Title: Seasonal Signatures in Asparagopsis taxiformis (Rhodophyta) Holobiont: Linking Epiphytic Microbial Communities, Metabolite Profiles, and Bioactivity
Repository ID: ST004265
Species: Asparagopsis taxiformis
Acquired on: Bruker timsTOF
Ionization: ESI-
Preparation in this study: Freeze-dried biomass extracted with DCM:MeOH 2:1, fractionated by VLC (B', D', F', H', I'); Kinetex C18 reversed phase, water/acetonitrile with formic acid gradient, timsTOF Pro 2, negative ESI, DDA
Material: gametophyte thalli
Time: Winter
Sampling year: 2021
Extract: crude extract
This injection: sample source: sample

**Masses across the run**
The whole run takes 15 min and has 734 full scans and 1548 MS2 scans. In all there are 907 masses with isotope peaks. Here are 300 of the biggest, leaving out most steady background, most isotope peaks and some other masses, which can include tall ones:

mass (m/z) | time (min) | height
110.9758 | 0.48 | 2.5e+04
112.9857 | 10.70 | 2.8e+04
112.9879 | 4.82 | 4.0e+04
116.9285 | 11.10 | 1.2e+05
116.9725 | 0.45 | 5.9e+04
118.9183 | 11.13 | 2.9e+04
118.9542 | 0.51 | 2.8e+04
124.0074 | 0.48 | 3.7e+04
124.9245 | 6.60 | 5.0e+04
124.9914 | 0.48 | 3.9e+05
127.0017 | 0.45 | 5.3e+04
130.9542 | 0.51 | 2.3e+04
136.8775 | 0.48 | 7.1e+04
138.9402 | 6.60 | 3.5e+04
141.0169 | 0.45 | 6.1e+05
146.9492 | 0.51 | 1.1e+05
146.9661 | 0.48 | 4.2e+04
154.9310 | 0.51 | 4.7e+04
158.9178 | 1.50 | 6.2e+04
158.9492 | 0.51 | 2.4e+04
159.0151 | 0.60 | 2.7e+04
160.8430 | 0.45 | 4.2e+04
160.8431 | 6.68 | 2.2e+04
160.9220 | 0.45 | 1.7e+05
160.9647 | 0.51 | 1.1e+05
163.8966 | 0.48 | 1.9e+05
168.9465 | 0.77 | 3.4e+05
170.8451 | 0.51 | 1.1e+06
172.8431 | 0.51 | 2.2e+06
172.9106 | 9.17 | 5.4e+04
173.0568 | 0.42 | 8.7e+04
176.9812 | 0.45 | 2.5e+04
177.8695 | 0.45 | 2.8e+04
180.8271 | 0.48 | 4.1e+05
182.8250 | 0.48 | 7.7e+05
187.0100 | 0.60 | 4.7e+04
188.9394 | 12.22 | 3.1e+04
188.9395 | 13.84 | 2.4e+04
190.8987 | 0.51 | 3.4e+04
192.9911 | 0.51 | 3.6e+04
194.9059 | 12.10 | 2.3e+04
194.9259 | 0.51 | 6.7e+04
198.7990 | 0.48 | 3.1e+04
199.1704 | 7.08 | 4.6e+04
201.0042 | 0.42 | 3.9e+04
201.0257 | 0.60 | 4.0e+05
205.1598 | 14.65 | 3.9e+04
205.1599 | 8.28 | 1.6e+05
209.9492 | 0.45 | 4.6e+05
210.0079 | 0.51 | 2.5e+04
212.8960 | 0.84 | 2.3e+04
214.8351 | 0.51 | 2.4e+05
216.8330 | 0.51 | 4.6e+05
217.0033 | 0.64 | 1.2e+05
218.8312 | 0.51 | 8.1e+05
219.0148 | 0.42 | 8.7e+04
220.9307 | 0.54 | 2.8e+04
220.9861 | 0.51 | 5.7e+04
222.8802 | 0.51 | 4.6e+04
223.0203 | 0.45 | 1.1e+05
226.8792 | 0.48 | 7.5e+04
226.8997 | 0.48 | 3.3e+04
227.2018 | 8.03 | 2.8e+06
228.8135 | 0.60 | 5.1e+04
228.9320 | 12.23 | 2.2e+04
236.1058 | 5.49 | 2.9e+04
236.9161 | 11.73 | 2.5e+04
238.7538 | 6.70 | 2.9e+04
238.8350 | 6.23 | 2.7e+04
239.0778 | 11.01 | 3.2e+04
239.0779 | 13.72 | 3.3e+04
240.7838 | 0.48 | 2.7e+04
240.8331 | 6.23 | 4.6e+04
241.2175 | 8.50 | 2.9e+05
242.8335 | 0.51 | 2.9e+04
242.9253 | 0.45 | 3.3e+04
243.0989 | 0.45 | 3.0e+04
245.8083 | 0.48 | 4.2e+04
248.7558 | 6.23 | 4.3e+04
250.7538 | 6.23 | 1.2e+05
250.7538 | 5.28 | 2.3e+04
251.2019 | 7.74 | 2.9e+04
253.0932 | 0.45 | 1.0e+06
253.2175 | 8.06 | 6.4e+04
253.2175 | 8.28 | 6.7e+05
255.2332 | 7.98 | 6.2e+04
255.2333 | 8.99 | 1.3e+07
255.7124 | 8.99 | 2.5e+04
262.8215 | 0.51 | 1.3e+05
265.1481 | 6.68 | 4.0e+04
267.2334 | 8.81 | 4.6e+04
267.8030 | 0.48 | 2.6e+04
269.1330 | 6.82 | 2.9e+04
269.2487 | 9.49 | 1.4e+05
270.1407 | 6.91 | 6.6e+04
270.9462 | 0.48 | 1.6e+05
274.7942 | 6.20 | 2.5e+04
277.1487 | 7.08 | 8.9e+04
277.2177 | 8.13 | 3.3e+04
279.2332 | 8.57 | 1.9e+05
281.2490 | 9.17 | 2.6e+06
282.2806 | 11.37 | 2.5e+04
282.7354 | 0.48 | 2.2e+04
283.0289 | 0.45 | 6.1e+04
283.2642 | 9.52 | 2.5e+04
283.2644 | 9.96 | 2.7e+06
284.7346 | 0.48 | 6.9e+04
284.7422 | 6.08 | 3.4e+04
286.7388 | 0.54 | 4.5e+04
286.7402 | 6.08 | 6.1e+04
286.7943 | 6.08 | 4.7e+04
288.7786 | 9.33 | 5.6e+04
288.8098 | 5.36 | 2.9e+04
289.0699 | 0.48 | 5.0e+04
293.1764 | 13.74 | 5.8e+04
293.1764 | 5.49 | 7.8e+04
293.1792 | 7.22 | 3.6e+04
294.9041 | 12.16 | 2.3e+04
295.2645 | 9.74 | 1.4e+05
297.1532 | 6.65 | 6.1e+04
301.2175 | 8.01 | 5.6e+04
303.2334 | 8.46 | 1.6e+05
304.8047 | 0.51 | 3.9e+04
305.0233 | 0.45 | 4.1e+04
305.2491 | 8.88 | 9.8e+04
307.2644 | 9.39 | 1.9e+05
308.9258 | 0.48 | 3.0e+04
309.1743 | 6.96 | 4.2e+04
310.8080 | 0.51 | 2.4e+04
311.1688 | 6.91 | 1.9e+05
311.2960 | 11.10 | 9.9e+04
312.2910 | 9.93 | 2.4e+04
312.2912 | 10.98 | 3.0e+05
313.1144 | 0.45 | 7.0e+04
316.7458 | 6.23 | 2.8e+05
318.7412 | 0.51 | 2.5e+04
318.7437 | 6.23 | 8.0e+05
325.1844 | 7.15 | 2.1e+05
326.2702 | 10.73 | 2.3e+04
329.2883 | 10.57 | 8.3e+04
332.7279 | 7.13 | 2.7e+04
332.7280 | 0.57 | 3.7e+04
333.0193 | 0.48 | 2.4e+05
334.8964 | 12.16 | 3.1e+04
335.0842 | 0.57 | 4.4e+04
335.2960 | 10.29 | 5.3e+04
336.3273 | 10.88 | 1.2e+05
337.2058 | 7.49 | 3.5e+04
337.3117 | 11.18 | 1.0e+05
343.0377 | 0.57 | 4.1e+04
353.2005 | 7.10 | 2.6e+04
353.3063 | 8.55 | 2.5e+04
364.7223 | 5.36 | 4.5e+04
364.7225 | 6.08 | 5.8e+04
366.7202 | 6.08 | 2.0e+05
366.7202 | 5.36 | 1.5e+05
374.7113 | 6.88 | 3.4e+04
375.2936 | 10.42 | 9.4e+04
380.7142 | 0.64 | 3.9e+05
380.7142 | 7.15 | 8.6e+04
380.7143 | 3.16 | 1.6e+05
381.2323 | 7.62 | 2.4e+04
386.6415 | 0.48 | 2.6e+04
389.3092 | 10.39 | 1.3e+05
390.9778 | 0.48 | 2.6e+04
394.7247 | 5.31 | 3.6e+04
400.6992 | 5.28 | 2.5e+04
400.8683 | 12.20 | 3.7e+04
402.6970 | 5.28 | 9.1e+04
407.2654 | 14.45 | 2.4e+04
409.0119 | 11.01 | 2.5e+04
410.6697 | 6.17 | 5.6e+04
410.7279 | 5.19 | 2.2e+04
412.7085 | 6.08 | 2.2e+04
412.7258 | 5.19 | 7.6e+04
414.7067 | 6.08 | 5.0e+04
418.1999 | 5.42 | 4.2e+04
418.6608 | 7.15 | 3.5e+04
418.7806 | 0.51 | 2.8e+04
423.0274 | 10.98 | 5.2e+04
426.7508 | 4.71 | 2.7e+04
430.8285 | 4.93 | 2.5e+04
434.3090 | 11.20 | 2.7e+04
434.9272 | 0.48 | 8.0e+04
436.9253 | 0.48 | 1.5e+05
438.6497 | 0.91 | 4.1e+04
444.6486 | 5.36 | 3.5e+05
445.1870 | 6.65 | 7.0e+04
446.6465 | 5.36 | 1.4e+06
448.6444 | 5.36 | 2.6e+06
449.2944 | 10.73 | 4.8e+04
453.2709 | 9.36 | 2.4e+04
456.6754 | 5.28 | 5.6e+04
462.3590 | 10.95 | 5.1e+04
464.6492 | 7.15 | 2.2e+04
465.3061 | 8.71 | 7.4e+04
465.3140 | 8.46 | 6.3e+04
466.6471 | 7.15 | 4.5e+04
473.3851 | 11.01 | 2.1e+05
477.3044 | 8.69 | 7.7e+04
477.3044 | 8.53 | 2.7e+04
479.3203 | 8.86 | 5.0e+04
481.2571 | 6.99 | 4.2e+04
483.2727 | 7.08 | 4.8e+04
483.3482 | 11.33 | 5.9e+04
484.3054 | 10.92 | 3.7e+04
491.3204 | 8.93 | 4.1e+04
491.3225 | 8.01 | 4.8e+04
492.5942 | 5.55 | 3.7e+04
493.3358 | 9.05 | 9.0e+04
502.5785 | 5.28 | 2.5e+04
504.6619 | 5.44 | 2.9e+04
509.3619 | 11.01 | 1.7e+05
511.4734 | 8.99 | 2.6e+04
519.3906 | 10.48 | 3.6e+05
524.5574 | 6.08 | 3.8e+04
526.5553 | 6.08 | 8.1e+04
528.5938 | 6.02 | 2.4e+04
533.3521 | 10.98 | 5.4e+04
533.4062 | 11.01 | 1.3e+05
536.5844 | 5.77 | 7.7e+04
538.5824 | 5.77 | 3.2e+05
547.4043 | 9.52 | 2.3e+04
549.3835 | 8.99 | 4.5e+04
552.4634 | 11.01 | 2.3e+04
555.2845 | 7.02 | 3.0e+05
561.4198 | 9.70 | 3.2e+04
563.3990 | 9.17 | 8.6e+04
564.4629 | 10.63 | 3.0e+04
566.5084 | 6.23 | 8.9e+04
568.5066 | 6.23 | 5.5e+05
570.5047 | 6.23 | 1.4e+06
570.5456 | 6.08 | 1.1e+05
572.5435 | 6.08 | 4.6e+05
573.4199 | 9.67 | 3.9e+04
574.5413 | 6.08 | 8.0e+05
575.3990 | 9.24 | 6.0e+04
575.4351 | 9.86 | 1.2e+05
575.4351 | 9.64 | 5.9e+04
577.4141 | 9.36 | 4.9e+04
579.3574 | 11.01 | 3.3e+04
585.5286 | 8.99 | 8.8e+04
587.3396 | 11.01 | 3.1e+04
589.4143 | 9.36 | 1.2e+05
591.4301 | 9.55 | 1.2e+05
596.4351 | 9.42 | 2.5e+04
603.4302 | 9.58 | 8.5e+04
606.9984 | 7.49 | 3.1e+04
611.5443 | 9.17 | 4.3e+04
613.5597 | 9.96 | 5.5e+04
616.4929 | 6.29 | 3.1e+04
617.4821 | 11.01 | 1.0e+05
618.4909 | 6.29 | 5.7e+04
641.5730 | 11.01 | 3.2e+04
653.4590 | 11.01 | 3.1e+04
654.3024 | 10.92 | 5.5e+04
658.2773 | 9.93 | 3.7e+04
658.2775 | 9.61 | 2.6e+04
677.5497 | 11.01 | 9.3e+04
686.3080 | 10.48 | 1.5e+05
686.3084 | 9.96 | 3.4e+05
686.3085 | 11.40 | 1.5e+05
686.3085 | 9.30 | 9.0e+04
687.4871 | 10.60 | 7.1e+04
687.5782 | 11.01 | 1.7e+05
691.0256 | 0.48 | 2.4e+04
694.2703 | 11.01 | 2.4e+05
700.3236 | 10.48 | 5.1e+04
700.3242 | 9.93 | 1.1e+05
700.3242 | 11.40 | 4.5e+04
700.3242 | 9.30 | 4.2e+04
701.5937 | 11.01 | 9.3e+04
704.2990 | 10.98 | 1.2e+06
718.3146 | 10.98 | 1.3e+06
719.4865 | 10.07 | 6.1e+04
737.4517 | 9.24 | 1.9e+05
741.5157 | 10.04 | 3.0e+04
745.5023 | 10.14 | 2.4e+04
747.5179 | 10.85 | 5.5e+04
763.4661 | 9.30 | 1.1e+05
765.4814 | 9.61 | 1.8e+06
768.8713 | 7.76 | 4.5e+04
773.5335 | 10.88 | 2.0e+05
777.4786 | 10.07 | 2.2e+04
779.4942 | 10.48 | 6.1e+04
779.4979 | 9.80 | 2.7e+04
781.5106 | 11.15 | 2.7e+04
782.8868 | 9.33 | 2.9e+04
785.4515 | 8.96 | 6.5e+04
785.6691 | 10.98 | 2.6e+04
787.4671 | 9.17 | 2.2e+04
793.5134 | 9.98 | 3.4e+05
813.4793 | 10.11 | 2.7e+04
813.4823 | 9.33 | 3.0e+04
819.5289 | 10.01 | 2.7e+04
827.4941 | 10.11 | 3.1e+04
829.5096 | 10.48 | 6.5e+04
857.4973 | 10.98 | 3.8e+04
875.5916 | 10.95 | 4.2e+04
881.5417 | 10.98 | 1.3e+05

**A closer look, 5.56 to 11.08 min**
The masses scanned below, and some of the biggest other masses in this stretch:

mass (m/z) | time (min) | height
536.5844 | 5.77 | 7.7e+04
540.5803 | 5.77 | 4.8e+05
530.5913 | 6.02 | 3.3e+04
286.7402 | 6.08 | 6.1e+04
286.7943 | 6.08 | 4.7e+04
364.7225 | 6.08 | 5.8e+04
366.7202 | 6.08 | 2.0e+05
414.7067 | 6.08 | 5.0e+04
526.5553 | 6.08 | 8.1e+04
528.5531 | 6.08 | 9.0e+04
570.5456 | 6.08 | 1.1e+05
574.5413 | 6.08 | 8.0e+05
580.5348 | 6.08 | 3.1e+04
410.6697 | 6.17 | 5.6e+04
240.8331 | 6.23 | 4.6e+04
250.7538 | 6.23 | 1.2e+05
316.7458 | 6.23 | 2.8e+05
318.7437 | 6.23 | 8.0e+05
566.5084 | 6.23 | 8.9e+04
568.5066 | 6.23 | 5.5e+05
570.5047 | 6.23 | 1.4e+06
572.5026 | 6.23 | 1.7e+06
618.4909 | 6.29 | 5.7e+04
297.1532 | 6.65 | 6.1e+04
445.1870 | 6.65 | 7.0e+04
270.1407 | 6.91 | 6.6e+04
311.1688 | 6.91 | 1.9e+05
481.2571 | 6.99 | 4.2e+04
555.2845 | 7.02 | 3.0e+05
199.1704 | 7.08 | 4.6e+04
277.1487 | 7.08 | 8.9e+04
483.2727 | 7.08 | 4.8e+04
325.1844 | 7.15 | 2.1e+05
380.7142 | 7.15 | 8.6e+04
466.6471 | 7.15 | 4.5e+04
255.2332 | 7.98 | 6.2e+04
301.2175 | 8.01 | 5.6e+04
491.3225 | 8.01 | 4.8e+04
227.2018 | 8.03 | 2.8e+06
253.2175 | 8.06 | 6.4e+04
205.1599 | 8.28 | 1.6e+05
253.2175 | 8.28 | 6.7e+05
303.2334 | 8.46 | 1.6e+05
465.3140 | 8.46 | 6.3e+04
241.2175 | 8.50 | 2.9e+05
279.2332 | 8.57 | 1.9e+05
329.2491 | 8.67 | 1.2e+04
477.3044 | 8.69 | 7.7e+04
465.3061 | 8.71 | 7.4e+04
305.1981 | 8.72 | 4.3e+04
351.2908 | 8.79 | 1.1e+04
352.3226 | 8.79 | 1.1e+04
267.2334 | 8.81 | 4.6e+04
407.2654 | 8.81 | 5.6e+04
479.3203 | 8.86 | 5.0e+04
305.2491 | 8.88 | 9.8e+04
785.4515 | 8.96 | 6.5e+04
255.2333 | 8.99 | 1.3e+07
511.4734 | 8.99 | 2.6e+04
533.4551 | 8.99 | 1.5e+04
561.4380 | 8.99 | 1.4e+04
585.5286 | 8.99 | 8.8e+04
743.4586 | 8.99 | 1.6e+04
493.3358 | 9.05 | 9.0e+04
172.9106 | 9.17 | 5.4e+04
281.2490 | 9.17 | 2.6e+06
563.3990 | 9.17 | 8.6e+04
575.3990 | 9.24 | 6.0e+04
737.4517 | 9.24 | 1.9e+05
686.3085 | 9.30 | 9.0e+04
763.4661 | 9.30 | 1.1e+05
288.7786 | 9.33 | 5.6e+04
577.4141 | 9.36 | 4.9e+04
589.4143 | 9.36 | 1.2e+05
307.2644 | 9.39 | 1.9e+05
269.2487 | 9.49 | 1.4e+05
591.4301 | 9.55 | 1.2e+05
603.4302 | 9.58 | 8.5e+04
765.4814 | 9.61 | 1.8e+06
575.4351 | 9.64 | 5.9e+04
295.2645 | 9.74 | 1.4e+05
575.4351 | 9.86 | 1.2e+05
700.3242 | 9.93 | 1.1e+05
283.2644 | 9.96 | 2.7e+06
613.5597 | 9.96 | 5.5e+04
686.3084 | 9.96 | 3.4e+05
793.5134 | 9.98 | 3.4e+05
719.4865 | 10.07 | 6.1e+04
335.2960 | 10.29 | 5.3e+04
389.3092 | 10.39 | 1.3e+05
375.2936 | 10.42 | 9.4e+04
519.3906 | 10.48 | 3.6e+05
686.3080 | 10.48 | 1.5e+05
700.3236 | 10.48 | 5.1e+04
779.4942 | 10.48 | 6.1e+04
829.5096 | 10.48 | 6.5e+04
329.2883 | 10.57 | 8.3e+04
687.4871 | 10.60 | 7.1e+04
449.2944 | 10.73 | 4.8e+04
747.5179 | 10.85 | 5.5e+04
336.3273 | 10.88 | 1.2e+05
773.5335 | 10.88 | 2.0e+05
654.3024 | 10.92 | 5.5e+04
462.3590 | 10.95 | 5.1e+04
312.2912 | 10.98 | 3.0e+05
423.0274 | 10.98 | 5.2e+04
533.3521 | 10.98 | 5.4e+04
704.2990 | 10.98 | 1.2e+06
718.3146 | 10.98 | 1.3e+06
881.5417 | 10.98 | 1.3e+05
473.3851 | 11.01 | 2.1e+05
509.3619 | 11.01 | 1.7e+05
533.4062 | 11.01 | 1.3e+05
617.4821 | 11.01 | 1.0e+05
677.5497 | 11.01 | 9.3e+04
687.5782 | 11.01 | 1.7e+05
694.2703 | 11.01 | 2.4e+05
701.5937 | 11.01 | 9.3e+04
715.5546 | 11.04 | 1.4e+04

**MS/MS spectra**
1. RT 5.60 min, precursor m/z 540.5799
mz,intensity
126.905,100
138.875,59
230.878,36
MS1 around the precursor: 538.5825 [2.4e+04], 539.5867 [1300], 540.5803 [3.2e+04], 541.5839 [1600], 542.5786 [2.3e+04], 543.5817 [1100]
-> Likely inorganic or metal-containing ion. A better scan would help confirm this.

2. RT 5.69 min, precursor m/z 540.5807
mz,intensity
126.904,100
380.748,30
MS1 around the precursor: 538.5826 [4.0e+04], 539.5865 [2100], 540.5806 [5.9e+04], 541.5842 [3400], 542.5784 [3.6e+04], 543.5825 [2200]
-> Likely inorganic or metal-containing ion. A better scan would help confirm this.

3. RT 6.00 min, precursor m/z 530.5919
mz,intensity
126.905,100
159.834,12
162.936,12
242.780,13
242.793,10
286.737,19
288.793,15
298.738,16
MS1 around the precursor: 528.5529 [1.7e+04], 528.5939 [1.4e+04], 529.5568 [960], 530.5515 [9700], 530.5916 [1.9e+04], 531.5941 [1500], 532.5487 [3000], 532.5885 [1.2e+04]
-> Likely inorganic or metal-containing ion.

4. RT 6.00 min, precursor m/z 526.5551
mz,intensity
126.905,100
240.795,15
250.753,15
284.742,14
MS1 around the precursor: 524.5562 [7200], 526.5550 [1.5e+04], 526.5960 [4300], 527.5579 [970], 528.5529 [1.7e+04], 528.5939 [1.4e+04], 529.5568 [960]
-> Likely inorganic or metal-containing ion.

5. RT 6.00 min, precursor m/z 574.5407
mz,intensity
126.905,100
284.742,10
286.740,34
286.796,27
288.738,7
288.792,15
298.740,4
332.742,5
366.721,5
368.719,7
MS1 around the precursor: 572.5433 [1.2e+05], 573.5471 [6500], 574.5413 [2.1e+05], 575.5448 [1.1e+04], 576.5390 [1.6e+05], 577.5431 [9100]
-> Likely inorganic or metal-containing ion.

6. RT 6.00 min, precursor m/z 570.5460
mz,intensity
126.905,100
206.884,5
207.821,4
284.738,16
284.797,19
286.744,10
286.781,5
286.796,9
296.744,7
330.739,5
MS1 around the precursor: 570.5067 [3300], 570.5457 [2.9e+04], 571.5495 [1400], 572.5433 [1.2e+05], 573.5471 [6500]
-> Likely inorganic or metal-containing ion.

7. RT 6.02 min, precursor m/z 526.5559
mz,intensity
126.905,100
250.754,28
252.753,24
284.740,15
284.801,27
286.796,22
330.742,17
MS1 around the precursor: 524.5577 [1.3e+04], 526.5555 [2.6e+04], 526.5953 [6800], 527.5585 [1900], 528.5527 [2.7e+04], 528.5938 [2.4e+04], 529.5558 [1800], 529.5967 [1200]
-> Likely inorganic or metal-containing ion.

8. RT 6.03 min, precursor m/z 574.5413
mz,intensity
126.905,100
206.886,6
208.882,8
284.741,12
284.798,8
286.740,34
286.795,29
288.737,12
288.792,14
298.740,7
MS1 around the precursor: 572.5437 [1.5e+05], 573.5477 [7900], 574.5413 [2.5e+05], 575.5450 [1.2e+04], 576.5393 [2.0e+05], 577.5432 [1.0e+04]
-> Likely inorganic or metal-containing ion.

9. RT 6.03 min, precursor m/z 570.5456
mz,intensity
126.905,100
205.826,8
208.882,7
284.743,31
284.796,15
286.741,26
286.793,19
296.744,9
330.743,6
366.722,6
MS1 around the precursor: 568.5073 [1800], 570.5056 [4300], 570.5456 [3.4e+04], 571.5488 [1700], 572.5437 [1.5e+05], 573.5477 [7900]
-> Likely inorganic or metal-containing ion.

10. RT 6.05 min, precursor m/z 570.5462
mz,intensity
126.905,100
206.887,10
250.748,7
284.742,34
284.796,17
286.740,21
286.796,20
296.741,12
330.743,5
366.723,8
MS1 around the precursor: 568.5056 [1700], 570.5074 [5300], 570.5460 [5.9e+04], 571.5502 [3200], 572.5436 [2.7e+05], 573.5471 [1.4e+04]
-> Likely inorganic or metal-containing ion.

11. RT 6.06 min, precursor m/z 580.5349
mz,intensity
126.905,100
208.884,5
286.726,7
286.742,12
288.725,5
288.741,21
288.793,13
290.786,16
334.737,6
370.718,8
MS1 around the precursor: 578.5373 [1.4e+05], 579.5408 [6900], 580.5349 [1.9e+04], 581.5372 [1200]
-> Likely inorganic or metal-containing ion.

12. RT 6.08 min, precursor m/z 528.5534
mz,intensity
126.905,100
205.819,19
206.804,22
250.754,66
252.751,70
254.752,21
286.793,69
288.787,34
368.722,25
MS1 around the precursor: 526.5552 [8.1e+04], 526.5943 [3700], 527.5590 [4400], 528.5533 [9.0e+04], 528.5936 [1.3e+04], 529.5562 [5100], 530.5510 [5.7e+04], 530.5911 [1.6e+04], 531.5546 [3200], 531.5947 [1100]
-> Likely inorganic or metal-containing ion.

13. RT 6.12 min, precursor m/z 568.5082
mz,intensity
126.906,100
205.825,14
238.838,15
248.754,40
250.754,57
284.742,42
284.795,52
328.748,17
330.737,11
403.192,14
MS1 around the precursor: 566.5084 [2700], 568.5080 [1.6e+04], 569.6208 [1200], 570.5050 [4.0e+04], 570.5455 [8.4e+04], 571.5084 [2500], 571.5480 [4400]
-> Likely inorganic or metal-containing ion. A better scan would help confirm this.

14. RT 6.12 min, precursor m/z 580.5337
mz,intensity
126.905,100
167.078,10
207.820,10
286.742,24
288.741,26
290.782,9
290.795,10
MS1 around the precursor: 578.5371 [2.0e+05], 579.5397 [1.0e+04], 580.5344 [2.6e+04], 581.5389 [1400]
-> Likely inorganic or metal-containing ion.

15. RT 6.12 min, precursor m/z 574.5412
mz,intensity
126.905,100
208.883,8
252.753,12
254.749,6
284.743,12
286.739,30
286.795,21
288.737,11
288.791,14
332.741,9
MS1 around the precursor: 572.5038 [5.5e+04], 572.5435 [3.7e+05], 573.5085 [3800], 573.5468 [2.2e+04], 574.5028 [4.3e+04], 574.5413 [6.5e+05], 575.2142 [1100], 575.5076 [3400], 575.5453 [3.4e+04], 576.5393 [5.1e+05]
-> Likely inorganic or metal-containing ion.

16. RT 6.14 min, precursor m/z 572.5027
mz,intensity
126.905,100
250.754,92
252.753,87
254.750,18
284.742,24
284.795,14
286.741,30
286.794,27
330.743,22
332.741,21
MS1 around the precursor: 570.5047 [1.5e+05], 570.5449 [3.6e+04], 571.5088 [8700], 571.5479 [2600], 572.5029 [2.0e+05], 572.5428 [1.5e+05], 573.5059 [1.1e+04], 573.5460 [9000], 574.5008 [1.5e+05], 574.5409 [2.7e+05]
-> Likely inorganic or metal-containing ion. A better scan would help confirm this.

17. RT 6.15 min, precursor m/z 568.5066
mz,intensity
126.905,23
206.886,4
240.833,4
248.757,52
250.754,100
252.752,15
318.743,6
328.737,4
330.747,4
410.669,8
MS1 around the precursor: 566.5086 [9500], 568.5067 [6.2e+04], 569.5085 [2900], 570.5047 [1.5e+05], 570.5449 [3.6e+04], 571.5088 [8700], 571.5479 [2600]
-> Likely inorganic or metal-containing ion.

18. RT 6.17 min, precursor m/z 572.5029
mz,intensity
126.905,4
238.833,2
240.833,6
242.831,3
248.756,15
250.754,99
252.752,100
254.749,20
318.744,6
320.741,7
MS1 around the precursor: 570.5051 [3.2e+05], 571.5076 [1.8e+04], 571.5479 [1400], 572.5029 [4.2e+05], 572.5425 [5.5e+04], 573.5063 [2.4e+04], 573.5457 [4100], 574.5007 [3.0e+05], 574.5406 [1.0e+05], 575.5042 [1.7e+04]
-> Likely inorganic or metal-containing ion.

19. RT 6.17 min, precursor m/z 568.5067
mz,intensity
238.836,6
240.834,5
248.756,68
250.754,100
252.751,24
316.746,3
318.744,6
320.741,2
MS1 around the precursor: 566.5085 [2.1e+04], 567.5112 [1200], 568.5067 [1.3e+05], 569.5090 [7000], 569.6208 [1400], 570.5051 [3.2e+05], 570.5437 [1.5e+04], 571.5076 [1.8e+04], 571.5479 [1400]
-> Likely inorganic or metal-containing ion.

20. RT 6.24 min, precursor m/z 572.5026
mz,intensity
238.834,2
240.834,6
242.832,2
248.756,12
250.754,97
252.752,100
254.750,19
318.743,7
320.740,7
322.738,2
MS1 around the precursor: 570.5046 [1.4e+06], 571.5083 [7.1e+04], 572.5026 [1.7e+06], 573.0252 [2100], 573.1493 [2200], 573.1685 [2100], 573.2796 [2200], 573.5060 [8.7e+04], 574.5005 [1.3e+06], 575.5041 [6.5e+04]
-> Likely inorganic or metal-containing ion.

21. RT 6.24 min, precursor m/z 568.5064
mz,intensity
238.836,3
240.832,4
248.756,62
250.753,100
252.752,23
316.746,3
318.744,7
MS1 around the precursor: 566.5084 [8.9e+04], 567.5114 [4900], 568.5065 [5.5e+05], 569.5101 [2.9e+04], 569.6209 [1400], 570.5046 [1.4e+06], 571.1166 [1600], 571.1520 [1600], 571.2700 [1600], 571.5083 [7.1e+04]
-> Likely inorganic or metal-containing ion.

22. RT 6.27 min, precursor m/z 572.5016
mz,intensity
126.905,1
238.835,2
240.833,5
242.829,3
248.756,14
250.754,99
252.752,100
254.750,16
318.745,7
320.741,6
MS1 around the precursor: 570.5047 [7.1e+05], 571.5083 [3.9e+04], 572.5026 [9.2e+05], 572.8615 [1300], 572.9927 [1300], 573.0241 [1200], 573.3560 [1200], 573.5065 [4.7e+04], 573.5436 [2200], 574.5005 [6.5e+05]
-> Likely inorganic or metal-containing ion.

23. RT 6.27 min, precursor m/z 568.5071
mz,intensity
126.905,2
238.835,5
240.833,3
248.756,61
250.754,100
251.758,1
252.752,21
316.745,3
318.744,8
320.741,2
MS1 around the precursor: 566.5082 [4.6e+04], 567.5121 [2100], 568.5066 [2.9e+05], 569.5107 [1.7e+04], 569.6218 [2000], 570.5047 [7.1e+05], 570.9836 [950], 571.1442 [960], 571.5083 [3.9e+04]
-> Likely inorganic or metal-containing ion.

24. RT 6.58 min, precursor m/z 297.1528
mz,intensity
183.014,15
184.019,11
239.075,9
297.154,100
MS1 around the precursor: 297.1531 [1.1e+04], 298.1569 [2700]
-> Ion formula C16H25O3S-; adduct and structure open. A better scan would help confirm this.

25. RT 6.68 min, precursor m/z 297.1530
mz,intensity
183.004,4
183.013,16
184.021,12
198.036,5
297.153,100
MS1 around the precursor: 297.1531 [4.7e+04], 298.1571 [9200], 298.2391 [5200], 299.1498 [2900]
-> Tentatively C10-LAS, CCCCCCC(CCC)c1ccc(S(=O)(=O)O)cc1 or a related isomer (C16H26O3S, [M-H]-). A better scan would help confirm this.
Assigned peaks:
  183.013: C8H7O3S-
  198.036: C9H10O3S-•
  297.153: precursor

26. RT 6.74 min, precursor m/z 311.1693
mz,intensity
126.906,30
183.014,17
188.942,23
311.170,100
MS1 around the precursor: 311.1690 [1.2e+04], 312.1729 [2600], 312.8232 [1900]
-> Ion formula C17H27O3S-; adduct and structure open. A better scan would help confirm this.

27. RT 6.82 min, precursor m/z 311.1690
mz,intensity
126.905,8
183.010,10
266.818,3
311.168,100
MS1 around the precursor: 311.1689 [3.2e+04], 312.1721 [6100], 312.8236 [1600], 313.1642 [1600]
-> Ion formula probably C17H27O3S-. A better scan would help confirm this.

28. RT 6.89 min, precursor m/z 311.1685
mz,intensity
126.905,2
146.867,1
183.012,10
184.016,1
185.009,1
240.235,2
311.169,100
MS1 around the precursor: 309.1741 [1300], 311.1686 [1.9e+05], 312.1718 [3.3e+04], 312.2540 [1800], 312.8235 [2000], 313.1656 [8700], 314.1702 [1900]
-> Ion formula probably C17H27O3S-.
Assigned peaks:
  183.012: C8H7O3S-
  311.169: precursor
Structure candidates for C17H28O3S [M-H]-, most likely first:
  4-undecan-3-ylbenzenesulfonic acid, CCCCCCCCC(CC)c1ccc(S(=O)(=O)O)cc1, p=16%
  C11-LAS, CCCCCCC(CCCC)c1ccc(S(=O)(=O)O)cc1, p=12%
  4-undecylbenzenesulfonic acid, CCCCCCCCCCCc1ccc(S(=O)(=O)O)cc1, p=12%
  4-undecan-2-ylbenzenesulfonic acid, CCCCCCCCCC(C)c1ccc(S(=O)(=O)O)cc1, p=4%
  something else, p=56%

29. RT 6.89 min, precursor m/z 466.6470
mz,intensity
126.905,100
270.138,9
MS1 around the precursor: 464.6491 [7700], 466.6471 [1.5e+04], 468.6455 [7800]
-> Likely inorganic or metal-containing ion. A better scan would help confirm this.

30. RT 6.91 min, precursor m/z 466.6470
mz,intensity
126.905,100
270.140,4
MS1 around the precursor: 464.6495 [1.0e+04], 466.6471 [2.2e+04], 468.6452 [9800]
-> Likely inorganic or metal-containing ion. A better scan would help confirm this.

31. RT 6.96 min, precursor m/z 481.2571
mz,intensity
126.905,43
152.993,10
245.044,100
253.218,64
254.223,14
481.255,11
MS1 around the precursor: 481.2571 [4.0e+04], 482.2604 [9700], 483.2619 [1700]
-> Ion C22H42O9P-, likely [M-H]- of C22H43O9P; structure open.
Assigned peaks:
  245.044: C6H14O8P-
  253.218: C16H29O2-
  481.255: precursor

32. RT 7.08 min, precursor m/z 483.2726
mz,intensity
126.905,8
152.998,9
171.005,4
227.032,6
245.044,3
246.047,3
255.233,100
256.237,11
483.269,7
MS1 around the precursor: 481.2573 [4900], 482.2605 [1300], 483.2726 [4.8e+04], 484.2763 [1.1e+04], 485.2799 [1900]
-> C22H45O9P, seen as [M-H]-: LPG 16:0.
Assigned peaks:
  227.032: C6H12O7P-
  245.044: C6H14O8P-
  255.233: C16H31O2-
  483.269: precursor

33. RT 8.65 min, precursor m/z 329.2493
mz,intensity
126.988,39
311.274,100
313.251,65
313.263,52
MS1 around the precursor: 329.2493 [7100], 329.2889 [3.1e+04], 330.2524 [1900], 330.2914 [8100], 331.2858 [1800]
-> Ion formula probably C22H33O2-. A better scan would help confirm this. The spectrum may be mixed.

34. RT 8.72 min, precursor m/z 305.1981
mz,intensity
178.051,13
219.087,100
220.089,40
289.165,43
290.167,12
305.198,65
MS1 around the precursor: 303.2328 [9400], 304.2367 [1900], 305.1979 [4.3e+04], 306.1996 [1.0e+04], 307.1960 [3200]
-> Ion formula probably C15H29O6-. A better scan would help confirm this.
Assigned peaks:
  219.087: C9H15O6- (C6H14 lost)
  289.165: C14H25O6- (CH4 lost)
  305.198: precursor

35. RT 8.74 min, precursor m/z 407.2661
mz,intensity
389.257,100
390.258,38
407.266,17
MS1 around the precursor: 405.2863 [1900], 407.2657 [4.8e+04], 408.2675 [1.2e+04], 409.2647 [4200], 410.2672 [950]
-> Ion formula probably C20H39O8-. A better scan would help confirm this.

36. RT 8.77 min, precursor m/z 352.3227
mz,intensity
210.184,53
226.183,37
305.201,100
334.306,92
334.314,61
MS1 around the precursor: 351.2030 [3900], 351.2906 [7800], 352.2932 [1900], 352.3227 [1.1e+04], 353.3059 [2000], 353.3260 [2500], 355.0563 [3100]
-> Ion formula C22H42NO2-; adduct and structure open. A better scan would help confirm this.

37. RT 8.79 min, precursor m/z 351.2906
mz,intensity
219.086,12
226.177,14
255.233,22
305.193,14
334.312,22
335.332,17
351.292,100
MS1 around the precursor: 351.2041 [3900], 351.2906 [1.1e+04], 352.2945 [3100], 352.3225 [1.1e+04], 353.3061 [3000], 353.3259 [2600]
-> Ion formula probably C22H39O3-.

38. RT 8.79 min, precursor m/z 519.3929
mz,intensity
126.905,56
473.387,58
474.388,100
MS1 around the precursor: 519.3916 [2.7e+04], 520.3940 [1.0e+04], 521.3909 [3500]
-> Ion formula C28H55O8-; adduct and structure open. A better scan would help confirm this.

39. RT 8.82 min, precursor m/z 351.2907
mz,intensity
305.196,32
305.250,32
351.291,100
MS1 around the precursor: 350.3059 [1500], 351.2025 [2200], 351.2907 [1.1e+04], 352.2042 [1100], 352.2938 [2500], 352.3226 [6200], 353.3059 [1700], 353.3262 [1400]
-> Ion formula probably C22H39O3-. A better scan would help confirm this.
Assigned peaks:
  305.250: C20H33O2- (C2H6O lost)
  351.291: precursor

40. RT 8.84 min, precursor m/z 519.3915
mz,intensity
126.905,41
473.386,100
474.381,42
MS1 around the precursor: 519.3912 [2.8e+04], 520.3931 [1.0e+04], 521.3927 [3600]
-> Ion formula probably C28H55O8-.
Assigned peaks:
  473.386: C27H53O6- (CH2O2 lost)

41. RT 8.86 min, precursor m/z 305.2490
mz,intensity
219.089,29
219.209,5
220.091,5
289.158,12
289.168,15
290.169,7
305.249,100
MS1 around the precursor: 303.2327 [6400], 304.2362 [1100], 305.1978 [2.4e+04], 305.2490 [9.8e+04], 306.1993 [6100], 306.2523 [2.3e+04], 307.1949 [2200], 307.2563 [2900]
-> Ion formula probably C20H33O2-. A better scan would help confirm this.

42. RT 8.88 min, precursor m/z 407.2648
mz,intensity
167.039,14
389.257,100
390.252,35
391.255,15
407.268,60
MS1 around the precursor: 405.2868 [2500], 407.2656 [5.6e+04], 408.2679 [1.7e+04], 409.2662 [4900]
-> Ion formula probably C20H39O8-. A better scan would help confirm this.

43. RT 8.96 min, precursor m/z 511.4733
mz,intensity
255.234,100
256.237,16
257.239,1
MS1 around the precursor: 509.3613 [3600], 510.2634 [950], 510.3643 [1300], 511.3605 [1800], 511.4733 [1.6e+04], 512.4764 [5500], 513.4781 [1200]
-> Ion formula C32H63O4-; adduct and structure open.
Assigned peaks:
  255.234: C16H31O2-

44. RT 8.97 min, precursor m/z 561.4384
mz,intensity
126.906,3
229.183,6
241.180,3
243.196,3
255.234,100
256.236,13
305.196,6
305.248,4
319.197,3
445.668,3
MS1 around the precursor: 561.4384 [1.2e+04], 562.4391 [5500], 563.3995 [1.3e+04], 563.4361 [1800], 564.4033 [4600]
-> Tentative formulas, best first: C31H61O8- 0.78. If C31H61O8-: assigned product ions: 305.248 C20H33O2-, 305.196 C15H29O6-, 255.234 C16H31O2-.

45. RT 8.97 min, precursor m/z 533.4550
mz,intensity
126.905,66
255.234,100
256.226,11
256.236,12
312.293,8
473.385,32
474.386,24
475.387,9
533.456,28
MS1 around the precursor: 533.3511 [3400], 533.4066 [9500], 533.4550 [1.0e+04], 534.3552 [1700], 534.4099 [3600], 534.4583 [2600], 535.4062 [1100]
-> Ion formula C32H62NaO4-; adduct and structure open. Another ion of the same compound would help confirm this. Much of the strong signal is not assigned to this ion. The spectrum may be mixed.

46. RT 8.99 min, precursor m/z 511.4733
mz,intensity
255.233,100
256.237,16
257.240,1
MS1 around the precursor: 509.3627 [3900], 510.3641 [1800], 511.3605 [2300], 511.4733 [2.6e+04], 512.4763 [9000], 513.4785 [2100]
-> Ion formula C32H63O4-; adduct and structure open.
Assigned peaks:
  255.233: C16H31O2-

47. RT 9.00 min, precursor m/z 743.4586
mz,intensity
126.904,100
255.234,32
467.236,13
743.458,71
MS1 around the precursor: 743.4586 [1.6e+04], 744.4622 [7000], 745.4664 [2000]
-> Ion formula probably C39H67O13-. A better scan would help confirm this. Much of the strong signal is not assigned to this ion.

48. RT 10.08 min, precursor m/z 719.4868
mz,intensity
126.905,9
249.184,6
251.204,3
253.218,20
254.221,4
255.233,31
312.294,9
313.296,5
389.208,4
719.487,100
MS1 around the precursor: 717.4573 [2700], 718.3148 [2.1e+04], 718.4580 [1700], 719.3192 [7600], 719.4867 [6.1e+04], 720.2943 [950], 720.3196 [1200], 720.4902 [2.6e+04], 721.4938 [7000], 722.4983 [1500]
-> phosphatidylglycerol (or its isomer BMP); PG 16:0_16:1; C38H73O10P; [M-H]-. Double-bond positions are not determined.
Assigned peaks:
  253.218: C16H29O2-
  255.233: C16H31O2-
  719.487: precursor

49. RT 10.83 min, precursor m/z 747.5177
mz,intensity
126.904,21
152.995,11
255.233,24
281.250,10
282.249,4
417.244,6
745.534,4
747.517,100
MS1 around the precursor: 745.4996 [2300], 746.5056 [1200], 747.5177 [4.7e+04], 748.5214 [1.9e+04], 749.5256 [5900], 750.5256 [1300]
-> [M-H]- of PG 16:0_18:1, C40H77O10P (rule-based lipid annotation). Chain lengths come from the fragments; sn-positions and double-bond positions are open.
Assigned peaks:
  255.233: C16H31O2-
  281.250: C18H33O2-
  747.517: precursor

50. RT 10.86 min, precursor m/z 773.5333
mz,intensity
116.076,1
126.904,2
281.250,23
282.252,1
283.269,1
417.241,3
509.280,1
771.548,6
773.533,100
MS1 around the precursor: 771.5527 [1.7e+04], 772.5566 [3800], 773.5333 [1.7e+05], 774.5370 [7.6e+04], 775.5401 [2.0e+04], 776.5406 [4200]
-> Ion C42H78O10P-, likely [M-H]- of C42H79O10P; structure open.
Assigned peaks:
  281.250: C18H33O2-
  417.241: C21H38O6P-
  773.533: precursor

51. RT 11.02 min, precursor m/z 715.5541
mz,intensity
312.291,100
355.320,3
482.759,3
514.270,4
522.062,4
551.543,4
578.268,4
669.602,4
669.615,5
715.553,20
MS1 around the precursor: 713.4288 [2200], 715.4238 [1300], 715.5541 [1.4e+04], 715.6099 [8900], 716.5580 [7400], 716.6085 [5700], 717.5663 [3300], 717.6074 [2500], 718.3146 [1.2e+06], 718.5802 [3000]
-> Tentative formulas, best first: C43H76N2O4P- 0.10.

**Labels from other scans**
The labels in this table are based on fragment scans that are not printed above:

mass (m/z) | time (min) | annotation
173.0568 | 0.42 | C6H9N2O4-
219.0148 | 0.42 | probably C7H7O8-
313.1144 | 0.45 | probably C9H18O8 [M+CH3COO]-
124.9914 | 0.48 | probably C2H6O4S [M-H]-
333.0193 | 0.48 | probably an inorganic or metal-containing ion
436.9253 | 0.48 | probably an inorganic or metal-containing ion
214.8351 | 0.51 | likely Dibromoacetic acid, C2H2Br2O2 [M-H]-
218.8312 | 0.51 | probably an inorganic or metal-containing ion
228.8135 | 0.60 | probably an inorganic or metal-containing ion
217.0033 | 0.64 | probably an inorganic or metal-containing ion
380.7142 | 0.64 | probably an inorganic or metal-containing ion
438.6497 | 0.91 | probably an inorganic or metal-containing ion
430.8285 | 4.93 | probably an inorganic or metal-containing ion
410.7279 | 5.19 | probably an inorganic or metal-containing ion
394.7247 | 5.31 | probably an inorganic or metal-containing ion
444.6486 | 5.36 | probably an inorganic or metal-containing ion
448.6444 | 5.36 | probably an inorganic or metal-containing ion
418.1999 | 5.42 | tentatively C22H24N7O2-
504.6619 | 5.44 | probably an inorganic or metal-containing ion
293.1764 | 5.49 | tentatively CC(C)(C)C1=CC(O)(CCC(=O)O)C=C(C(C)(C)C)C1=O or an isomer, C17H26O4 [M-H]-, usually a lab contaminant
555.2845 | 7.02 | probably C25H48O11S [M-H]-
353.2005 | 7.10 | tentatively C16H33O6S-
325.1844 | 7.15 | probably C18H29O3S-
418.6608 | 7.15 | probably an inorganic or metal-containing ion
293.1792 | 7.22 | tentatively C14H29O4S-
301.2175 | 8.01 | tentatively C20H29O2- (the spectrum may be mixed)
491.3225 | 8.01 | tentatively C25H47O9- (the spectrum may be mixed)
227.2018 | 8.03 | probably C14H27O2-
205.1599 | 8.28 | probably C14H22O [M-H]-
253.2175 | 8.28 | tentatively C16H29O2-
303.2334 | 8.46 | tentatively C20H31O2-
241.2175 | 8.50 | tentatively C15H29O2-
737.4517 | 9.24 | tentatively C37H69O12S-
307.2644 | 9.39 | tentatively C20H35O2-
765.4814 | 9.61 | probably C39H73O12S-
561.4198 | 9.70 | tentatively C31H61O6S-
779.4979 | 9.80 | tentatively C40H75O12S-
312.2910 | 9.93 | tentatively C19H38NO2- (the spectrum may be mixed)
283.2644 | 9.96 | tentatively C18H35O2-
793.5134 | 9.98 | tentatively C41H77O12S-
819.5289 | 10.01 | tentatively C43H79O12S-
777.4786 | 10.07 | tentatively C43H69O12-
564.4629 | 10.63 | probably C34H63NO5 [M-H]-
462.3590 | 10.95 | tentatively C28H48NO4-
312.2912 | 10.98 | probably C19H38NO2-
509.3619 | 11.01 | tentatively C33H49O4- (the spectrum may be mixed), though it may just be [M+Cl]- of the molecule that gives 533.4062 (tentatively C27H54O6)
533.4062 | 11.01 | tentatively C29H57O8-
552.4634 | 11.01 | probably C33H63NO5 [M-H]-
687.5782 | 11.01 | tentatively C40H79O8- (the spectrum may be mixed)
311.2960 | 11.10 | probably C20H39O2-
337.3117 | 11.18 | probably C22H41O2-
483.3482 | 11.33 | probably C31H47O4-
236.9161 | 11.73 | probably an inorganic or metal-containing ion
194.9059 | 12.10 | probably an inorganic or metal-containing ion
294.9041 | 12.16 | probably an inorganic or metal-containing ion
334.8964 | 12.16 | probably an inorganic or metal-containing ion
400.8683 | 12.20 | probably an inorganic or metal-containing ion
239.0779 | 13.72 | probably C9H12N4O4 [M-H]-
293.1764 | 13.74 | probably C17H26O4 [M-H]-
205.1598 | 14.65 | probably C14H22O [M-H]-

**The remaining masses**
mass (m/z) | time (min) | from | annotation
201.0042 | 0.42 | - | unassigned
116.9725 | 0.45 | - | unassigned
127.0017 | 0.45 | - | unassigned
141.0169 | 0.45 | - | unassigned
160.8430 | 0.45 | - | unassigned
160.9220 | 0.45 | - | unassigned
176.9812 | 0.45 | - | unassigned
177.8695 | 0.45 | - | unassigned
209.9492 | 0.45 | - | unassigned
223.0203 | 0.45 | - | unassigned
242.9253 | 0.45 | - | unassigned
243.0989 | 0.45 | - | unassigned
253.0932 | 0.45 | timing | probably [M-H]- of the molecule that gives 313.1144 (C9H18O8)
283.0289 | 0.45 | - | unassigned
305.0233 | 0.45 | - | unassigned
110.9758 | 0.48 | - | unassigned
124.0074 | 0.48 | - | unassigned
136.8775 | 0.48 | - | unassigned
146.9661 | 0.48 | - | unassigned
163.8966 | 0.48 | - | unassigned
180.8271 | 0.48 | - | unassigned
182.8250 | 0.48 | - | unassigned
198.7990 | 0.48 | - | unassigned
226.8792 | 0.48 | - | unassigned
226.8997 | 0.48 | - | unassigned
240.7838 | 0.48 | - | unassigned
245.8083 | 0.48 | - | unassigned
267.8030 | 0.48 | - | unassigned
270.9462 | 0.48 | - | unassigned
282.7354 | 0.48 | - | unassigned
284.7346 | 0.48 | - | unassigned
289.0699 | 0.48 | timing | probably [M+Cl]- of the molecule that gives 313.1144 (C9H18O8)
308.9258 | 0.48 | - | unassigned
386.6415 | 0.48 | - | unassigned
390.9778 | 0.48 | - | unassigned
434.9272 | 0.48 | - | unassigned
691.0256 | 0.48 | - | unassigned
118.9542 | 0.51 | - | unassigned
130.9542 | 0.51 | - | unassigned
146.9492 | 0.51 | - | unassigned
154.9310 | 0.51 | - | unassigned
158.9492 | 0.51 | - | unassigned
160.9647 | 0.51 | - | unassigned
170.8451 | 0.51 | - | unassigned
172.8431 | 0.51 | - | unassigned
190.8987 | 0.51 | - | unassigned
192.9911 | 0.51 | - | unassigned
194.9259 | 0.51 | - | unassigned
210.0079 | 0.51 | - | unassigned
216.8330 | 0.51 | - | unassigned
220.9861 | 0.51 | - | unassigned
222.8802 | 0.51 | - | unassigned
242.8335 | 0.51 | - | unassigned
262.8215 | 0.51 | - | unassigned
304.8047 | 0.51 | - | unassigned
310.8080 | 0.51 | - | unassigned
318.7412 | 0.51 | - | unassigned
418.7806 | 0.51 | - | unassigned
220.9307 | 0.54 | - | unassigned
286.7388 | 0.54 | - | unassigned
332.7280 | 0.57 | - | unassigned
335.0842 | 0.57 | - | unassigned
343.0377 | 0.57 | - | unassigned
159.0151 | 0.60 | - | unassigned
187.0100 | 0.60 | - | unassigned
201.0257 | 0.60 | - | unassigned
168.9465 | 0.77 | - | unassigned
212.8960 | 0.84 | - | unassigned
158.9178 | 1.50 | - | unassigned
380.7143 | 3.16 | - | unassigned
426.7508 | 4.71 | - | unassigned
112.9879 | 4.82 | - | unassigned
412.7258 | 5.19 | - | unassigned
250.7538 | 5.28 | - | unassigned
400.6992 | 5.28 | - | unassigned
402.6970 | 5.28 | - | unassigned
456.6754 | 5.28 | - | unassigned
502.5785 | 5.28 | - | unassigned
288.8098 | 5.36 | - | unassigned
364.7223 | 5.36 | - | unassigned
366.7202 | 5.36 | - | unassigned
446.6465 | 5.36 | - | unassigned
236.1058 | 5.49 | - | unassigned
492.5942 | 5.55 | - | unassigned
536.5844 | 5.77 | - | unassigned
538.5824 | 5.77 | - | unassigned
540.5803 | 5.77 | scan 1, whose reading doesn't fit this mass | unassigned
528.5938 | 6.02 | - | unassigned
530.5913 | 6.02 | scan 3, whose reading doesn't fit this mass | unassigned
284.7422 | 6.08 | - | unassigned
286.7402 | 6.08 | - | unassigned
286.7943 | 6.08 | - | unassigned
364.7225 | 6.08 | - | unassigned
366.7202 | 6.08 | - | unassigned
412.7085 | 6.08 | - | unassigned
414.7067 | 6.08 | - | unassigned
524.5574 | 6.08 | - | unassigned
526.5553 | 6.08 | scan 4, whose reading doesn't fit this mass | unassigned
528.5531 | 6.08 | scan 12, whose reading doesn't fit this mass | unassigned
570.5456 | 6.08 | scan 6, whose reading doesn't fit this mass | unassigned
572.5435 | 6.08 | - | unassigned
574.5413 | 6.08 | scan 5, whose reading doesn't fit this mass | unassigned
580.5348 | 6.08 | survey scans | probably an isotope peak of 578.5370
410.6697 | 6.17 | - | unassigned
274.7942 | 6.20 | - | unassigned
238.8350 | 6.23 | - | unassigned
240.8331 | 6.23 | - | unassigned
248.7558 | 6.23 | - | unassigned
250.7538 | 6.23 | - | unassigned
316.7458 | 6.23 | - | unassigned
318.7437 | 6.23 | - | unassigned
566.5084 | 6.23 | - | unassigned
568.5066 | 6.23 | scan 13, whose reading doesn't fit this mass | unassigned
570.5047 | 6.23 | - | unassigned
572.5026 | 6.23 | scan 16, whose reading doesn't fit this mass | unassigned
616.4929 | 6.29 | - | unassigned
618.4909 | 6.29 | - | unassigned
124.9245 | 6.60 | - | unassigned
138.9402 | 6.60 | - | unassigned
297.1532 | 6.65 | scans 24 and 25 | tentatively C10-LAS or an isomer, C16H26O3S [M-H]-, usually a lab contaminant
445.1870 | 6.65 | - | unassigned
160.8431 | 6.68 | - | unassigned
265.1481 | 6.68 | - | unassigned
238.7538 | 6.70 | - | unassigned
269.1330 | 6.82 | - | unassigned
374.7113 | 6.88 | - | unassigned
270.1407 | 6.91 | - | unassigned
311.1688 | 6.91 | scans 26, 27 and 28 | probably C17H27O3S-
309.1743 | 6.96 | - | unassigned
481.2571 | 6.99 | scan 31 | probably C22H43O9P [M-H]-
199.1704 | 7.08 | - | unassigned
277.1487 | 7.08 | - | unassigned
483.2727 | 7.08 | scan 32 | putatively LPG 16:0, C22H45O9P [M-H]-
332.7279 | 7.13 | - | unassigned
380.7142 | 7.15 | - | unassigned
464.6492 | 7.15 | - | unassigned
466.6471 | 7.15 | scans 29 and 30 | probably an inorganic or metal-containing ion
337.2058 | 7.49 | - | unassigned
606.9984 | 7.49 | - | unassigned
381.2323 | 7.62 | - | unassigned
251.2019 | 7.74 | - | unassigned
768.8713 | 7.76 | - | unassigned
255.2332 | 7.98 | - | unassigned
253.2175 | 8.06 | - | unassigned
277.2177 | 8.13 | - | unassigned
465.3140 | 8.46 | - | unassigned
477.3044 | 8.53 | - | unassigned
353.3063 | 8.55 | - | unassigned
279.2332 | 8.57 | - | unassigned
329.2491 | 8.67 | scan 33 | tentatively C22H33O2- (the spectrum may be mixed)
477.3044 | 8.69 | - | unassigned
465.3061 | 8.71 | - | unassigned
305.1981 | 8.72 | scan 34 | tentatively C15H29O6-
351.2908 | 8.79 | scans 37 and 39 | tentatively C22H39O3-
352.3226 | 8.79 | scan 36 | probably C22H42NO2-
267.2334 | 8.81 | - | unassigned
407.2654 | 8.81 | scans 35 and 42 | tentatively C20H39O8-
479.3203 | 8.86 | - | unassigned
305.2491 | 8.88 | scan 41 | tentatively C20H33O2-
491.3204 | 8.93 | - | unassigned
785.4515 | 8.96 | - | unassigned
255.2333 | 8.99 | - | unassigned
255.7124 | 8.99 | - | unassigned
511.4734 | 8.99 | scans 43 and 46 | C32H63O4-
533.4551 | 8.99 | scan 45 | probably C32H62NaO4- (the spectrum may be mixed)
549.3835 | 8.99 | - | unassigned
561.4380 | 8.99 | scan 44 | unassigned
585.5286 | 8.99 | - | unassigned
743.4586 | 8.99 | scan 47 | tentatively C39H67O13- (the spectrum may be mixed)
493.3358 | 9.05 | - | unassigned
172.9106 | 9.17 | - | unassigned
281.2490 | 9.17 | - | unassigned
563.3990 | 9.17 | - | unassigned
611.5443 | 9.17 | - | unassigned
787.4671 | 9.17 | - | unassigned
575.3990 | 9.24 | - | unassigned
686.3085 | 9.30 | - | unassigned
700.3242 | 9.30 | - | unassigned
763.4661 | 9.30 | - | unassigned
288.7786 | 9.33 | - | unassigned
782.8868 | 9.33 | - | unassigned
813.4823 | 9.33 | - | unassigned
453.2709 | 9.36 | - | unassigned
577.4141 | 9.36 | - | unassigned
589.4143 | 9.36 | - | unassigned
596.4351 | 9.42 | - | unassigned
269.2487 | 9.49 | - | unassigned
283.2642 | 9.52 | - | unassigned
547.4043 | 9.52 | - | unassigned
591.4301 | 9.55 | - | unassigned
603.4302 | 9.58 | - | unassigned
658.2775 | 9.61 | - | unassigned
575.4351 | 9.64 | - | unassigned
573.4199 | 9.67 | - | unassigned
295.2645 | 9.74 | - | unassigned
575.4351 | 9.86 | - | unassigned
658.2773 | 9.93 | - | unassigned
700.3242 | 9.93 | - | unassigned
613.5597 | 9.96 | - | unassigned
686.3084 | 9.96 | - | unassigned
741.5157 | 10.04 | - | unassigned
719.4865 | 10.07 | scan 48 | PG 16:0_16:1 or its isomer BMP, C38H73O10P [M-H]-
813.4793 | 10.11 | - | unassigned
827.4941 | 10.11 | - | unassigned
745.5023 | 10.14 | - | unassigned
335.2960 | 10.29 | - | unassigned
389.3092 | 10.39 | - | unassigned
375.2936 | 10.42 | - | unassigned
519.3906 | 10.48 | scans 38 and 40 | probably C28H55O8-
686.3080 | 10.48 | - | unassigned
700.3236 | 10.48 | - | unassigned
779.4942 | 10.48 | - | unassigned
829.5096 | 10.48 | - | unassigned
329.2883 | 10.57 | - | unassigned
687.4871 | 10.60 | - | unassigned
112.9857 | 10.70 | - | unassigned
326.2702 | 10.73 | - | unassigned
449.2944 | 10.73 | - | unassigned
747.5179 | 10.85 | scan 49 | PG 16:0_18:1 or its isomer BMP, C40H77O10P [M-H]-
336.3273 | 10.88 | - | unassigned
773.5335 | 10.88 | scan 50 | probably C42H79O10P [M-H]-
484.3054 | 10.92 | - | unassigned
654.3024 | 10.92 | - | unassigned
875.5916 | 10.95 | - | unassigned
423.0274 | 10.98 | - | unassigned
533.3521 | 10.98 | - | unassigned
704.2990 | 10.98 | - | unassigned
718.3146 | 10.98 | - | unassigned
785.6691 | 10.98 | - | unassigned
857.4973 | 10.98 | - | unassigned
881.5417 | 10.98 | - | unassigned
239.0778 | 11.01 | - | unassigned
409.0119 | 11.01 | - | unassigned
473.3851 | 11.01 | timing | probably [M-H]- of the molecule that gives 533.4062 (tentatively C27H54O6)
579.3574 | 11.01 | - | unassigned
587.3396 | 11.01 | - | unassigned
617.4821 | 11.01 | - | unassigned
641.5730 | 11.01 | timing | probably [M-H]- of the molecule that gives 687.5782 (tentatively C39H78O6)
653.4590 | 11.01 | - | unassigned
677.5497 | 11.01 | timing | probably [M+Cl]- of the molecule that gives 687.5782 (tentatively C39H78O6)
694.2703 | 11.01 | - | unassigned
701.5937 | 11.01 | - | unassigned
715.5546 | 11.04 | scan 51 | unassigned
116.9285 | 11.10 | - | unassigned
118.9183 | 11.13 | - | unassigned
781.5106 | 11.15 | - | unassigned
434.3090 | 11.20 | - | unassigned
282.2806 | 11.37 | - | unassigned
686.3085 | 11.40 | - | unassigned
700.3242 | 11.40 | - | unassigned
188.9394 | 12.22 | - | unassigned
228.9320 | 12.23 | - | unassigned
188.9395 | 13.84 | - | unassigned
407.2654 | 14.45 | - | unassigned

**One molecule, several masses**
- At 0.45 min, 3 masses probably come from one molecule, C9H18O8: 313.1144 [M+CH3COO]-, 253.0932 [M-H]- and 289.0699 [M+Cl]-.
- At 11.01 min, 3 masses probably come from one molecule, C39H78O6: 687.5782 [M+HCOO]-, 641.5730 [M-H]- and 677.5497 [M+Cl]-.
- At 11.01 min, 2 masses probably come from one molecule, C27H54O6: 533.4062 [M+CH3COO]- and 473.3851 [M-H]-.